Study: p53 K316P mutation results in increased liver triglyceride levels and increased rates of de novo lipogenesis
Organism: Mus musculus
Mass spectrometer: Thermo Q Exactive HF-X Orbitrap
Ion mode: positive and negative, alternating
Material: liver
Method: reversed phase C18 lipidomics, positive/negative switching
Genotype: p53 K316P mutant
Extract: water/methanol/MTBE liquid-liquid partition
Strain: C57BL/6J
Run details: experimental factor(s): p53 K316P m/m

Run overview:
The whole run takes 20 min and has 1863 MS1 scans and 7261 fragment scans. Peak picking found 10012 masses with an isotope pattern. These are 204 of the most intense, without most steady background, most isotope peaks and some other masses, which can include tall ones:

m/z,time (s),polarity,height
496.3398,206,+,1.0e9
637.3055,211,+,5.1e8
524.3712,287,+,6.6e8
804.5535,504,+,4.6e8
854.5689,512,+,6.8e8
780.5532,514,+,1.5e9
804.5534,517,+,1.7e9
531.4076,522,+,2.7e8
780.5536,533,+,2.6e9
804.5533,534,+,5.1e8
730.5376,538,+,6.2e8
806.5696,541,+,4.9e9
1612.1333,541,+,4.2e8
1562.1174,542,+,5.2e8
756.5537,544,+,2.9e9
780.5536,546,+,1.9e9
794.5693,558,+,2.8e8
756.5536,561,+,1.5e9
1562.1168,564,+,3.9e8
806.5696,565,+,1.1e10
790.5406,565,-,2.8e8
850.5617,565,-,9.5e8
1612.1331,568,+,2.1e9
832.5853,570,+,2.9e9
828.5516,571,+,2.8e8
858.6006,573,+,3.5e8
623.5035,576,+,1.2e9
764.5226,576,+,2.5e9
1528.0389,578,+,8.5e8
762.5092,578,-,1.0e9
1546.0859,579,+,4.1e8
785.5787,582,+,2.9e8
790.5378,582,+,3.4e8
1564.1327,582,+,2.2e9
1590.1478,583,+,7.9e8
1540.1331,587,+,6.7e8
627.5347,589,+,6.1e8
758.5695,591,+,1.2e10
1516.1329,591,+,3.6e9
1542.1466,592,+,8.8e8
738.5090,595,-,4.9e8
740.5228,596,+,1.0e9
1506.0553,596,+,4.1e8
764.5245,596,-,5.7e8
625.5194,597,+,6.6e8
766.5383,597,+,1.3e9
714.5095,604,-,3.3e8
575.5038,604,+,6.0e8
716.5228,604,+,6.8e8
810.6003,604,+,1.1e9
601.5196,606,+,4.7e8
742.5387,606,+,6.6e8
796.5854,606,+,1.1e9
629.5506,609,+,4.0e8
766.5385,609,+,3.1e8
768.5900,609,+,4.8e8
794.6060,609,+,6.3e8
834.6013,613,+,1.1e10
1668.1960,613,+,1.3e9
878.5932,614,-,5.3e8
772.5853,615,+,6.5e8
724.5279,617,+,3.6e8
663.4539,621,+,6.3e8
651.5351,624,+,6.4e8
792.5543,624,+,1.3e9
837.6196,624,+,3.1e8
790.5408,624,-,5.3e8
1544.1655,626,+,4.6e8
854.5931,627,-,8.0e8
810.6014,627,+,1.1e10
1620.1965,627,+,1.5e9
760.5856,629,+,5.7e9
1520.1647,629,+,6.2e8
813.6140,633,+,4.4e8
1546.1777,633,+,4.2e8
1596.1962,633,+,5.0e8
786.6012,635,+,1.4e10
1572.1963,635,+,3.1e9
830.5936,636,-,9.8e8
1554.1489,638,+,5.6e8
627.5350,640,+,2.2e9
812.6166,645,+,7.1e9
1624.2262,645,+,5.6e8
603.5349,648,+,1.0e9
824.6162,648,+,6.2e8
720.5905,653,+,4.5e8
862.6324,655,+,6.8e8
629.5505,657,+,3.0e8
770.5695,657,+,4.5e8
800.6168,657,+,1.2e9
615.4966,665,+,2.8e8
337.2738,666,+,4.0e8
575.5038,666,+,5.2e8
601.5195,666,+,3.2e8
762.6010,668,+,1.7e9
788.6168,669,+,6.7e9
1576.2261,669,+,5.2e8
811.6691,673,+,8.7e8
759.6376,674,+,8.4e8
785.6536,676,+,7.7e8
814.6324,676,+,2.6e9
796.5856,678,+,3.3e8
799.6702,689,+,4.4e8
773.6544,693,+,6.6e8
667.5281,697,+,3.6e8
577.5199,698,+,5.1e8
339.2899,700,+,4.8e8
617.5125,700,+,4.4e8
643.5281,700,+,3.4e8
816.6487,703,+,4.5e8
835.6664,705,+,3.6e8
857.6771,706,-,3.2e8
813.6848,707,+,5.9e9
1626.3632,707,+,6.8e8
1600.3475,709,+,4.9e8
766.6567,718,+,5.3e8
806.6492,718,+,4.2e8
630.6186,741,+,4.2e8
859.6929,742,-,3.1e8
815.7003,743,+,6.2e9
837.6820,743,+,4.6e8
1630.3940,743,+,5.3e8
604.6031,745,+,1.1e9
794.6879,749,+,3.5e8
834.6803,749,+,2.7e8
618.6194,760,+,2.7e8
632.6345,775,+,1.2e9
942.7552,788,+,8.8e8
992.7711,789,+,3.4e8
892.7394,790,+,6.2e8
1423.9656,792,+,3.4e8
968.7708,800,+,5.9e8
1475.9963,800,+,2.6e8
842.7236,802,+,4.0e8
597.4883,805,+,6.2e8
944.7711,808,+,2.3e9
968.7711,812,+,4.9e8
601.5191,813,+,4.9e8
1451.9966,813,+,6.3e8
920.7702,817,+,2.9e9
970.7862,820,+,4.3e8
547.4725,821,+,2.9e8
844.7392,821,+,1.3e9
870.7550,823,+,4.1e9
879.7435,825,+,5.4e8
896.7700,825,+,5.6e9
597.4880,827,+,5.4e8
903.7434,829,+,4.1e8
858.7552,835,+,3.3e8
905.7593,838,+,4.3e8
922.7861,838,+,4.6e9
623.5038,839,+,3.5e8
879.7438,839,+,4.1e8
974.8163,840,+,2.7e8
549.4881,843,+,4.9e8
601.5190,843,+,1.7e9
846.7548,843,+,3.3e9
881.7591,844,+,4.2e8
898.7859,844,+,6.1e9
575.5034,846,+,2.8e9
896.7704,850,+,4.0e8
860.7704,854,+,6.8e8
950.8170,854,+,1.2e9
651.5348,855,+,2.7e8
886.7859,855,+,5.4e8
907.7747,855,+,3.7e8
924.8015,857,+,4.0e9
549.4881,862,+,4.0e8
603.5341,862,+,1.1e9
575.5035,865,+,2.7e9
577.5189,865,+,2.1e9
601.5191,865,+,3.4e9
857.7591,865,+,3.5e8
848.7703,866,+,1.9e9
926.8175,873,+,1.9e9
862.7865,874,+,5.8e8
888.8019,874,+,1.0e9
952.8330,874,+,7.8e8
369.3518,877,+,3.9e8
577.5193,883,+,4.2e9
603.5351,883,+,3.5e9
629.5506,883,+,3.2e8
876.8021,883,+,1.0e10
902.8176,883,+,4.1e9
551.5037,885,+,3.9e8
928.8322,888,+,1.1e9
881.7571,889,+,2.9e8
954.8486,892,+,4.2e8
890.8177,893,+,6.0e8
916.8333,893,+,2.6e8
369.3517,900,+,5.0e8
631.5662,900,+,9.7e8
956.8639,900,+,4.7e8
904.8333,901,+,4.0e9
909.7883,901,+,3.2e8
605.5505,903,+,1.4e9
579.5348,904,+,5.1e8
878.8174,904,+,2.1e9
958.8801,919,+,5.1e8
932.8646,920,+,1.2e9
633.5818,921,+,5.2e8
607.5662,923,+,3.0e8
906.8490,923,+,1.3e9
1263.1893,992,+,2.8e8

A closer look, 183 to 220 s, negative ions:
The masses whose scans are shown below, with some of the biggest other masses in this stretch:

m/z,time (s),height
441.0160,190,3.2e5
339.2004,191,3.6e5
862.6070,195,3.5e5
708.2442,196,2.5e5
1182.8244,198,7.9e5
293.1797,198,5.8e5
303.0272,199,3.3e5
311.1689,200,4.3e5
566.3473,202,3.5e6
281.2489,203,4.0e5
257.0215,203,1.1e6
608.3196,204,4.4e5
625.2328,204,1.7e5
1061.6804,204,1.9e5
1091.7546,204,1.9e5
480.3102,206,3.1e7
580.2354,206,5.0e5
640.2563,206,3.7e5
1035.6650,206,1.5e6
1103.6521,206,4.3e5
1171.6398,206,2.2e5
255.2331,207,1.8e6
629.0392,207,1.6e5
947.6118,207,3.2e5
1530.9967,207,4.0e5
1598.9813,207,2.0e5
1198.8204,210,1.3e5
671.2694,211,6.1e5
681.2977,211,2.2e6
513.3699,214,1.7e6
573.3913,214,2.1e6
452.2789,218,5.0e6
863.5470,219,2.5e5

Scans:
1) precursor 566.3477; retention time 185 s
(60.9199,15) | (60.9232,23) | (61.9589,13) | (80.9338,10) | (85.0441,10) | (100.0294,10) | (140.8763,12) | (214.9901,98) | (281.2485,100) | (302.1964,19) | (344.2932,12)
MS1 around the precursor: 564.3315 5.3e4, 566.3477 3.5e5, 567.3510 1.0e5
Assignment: Tentative composition C27H53NO9P-. A better scan would help confirm this.

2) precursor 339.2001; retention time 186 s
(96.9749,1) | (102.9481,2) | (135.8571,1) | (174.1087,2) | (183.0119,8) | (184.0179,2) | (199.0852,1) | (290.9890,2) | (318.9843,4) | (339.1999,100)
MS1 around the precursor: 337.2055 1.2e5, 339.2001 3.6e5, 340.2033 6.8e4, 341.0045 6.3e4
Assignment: Tentative composition C19H31O3S-. A better scan would help confirm this.

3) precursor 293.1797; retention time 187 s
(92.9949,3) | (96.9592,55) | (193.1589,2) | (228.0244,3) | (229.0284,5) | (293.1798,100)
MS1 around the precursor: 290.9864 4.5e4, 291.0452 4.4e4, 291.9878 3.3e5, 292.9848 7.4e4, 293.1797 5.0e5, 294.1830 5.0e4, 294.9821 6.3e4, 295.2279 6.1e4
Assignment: Ion C14H29O4S-, likely [M-H]- of C14H30O4S; structure open.

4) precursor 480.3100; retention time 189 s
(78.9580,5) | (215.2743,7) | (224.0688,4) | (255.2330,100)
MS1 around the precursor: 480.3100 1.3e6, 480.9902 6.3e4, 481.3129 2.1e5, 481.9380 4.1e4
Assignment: Ion C23H47NO7P-, likely [M-H]- of C23H48NO7P; structure open.
Annotated peaks:
- 255.2330 C16H31O2-

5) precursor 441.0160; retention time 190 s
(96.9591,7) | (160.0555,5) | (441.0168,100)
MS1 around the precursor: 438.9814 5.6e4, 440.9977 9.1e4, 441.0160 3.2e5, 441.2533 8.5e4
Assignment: Reads as inorganic or metal-containing ion. A better scan would help confirm this.

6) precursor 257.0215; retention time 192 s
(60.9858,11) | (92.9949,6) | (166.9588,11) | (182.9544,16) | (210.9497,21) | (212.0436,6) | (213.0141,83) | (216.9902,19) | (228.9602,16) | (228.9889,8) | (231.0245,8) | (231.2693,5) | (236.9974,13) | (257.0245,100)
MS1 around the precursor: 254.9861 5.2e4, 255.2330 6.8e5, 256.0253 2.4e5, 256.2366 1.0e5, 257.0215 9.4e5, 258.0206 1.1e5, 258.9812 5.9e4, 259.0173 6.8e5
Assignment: Likely nickel adduct ion: NiC6H16N2O3Cl-.

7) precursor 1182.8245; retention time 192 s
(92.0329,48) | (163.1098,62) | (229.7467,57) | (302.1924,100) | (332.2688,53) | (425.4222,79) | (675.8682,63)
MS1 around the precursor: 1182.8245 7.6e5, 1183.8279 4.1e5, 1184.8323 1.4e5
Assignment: Tentative composition C62H108N11O11-. Another ion of the same compound would help confirm this.
Annotated peaks:
- 163.1098 C6H15N2O3-
- 332.2688 C15H34N5O3-

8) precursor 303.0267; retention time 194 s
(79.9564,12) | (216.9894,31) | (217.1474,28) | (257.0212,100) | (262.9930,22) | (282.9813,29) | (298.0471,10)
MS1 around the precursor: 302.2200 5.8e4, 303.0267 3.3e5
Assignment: Mass differences fit CH2O2 to 257.0212. Tentative formulas, best first: C16H12ClO2S- 0.41. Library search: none.

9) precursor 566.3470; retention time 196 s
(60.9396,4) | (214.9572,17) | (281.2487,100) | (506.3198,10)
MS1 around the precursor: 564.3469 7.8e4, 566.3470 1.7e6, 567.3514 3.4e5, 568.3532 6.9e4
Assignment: Likely the lipid LPC 18:1 (C26H52NO7P, [M+HCOO]-). A better scan would help confirm this.
Annotated peaks:
- 281.2487 C18H33O2-

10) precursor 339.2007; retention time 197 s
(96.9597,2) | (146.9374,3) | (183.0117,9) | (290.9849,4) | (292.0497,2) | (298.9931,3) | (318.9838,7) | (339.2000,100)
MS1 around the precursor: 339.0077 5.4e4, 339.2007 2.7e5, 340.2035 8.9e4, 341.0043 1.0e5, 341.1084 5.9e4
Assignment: Ion C19H31O3S-, likely [M-H]- of C19H32O3S; structure open.

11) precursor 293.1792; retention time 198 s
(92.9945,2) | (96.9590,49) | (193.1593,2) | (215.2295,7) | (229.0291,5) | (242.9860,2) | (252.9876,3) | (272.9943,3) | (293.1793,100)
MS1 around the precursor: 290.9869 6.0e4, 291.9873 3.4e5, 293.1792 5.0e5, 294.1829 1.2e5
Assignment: Ion C14H29O4S-, likely [M-H]- of C14H30O4S; structure open.

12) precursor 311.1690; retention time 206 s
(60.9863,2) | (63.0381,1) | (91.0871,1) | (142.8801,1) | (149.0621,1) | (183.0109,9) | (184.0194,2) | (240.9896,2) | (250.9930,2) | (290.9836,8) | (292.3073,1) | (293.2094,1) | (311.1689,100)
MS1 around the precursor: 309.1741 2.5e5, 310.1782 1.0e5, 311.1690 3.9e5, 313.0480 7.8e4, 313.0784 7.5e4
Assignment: Ion C17H27O3S-, likely [M-H]- of C17H28O3S; structure open.

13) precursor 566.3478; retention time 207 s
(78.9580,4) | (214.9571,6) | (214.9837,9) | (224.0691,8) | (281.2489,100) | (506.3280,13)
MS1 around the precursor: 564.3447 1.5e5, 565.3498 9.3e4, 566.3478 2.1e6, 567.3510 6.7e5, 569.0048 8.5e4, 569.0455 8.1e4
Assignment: lysophosphatidylcholine; LPC 18:1; C26H52NO7P; [M+HCOO]-.
Annotated peaks:
- 281.2489 C18H33O2-
- 506.3280 C25H49NO7P- loss of C2H4O2

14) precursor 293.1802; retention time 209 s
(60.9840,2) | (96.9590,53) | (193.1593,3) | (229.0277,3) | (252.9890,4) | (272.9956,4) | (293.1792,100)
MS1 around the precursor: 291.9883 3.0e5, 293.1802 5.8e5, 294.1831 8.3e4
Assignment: Ion C14H29O4S-, likely [M-H]- of C14H30O4S; structure open.

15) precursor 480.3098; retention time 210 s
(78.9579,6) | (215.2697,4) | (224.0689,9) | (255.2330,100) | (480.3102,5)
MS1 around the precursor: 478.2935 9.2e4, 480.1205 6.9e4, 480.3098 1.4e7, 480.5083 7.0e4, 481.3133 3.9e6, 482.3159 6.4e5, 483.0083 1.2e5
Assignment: Ion C23H47NO7P-, likely [M-H]- of C23H48NO7P; structure open. Likely class: Glycerophospholipids.
Annotated peaks:
- 255.2330 C16H31O2-
- 480.3102 precursor

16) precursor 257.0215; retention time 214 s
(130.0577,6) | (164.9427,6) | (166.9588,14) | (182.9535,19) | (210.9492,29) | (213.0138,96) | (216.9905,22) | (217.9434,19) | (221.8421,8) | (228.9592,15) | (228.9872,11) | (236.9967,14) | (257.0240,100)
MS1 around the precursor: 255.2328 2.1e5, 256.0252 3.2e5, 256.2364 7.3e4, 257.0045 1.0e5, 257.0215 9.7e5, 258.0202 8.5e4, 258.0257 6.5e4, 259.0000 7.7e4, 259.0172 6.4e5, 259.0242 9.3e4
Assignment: Likely nickel adduct ion: NiC6H16N2O3Cl-.

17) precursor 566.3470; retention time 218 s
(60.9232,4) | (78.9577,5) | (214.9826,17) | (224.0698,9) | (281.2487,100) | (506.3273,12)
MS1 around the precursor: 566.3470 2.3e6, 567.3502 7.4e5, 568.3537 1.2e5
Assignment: LPC 18:1, C26H52NO7P, [M+HCOO]-; lysophosphatidylcholine by its class-specific fragments. The chain is known only by its carbons and double bonds.
Annotated peaks:
- 224.0698 C7H15NO5P-
- 281.2487 C18H33O2-
- 506.3273 C25H49NO7P- loss of C2H4O2

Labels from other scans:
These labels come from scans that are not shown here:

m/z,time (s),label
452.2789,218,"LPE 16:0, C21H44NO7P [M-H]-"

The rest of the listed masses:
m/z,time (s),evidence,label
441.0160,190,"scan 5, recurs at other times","probably an inorganic or metal-containing ion (perhaps background, or a peak's tail)"
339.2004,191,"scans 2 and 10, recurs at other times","probably C19H32O3S [M-H]- (perhaps background, or a peak's tail)"
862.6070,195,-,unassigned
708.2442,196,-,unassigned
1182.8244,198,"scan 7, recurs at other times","tentatively C62H108N11O11- (perhaps background, or a peak's tail)"
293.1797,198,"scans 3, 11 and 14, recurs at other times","probably C14H30O4S [M-H]- (perhaps background, or a peak's tail)"
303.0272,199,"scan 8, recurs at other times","unassigned (perhaps background, or a peak's tail)"
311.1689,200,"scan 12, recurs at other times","probably C17H28O3S [M-H]- (perhaps background, or a peak's tail)"
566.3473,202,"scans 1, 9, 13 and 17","likely LPC 18:1, C26H52NO7P [M+HCOO]-"
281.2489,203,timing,probably an in-source fragment of the molecule that gives 566.3473 (likely LPC 18:1)
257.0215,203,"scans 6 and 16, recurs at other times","probably a nickel adduct ion (perhaps background, or a peak's tail)"
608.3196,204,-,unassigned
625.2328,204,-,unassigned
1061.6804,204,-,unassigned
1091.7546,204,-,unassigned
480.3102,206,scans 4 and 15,probably C23H48NO7P [M-H]-
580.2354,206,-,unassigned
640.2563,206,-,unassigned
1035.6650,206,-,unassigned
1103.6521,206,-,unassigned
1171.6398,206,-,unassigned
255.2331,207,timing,probably an in-source fragment of the molecule that gives 480.3102 (C23H48NO7P)
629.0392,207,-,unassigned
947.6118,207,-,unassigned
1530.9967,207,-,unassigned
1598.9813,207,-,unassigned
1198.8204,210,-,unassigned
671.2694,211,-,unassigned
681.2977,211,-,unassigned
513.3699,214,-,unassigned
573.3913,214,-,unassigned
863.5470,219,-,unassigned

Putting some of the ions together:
- At 202 s, 2 masses probably come from one molecule, likely LPC 18:1 (C26H52NO7P): 566.3473 [M+HCOO]- and 281.2489 fragment.
- At 206 s, 2 masses probably come from one molecule, C23H48NO7P: 480.3102 [M-H]- and 255.2331 fragment.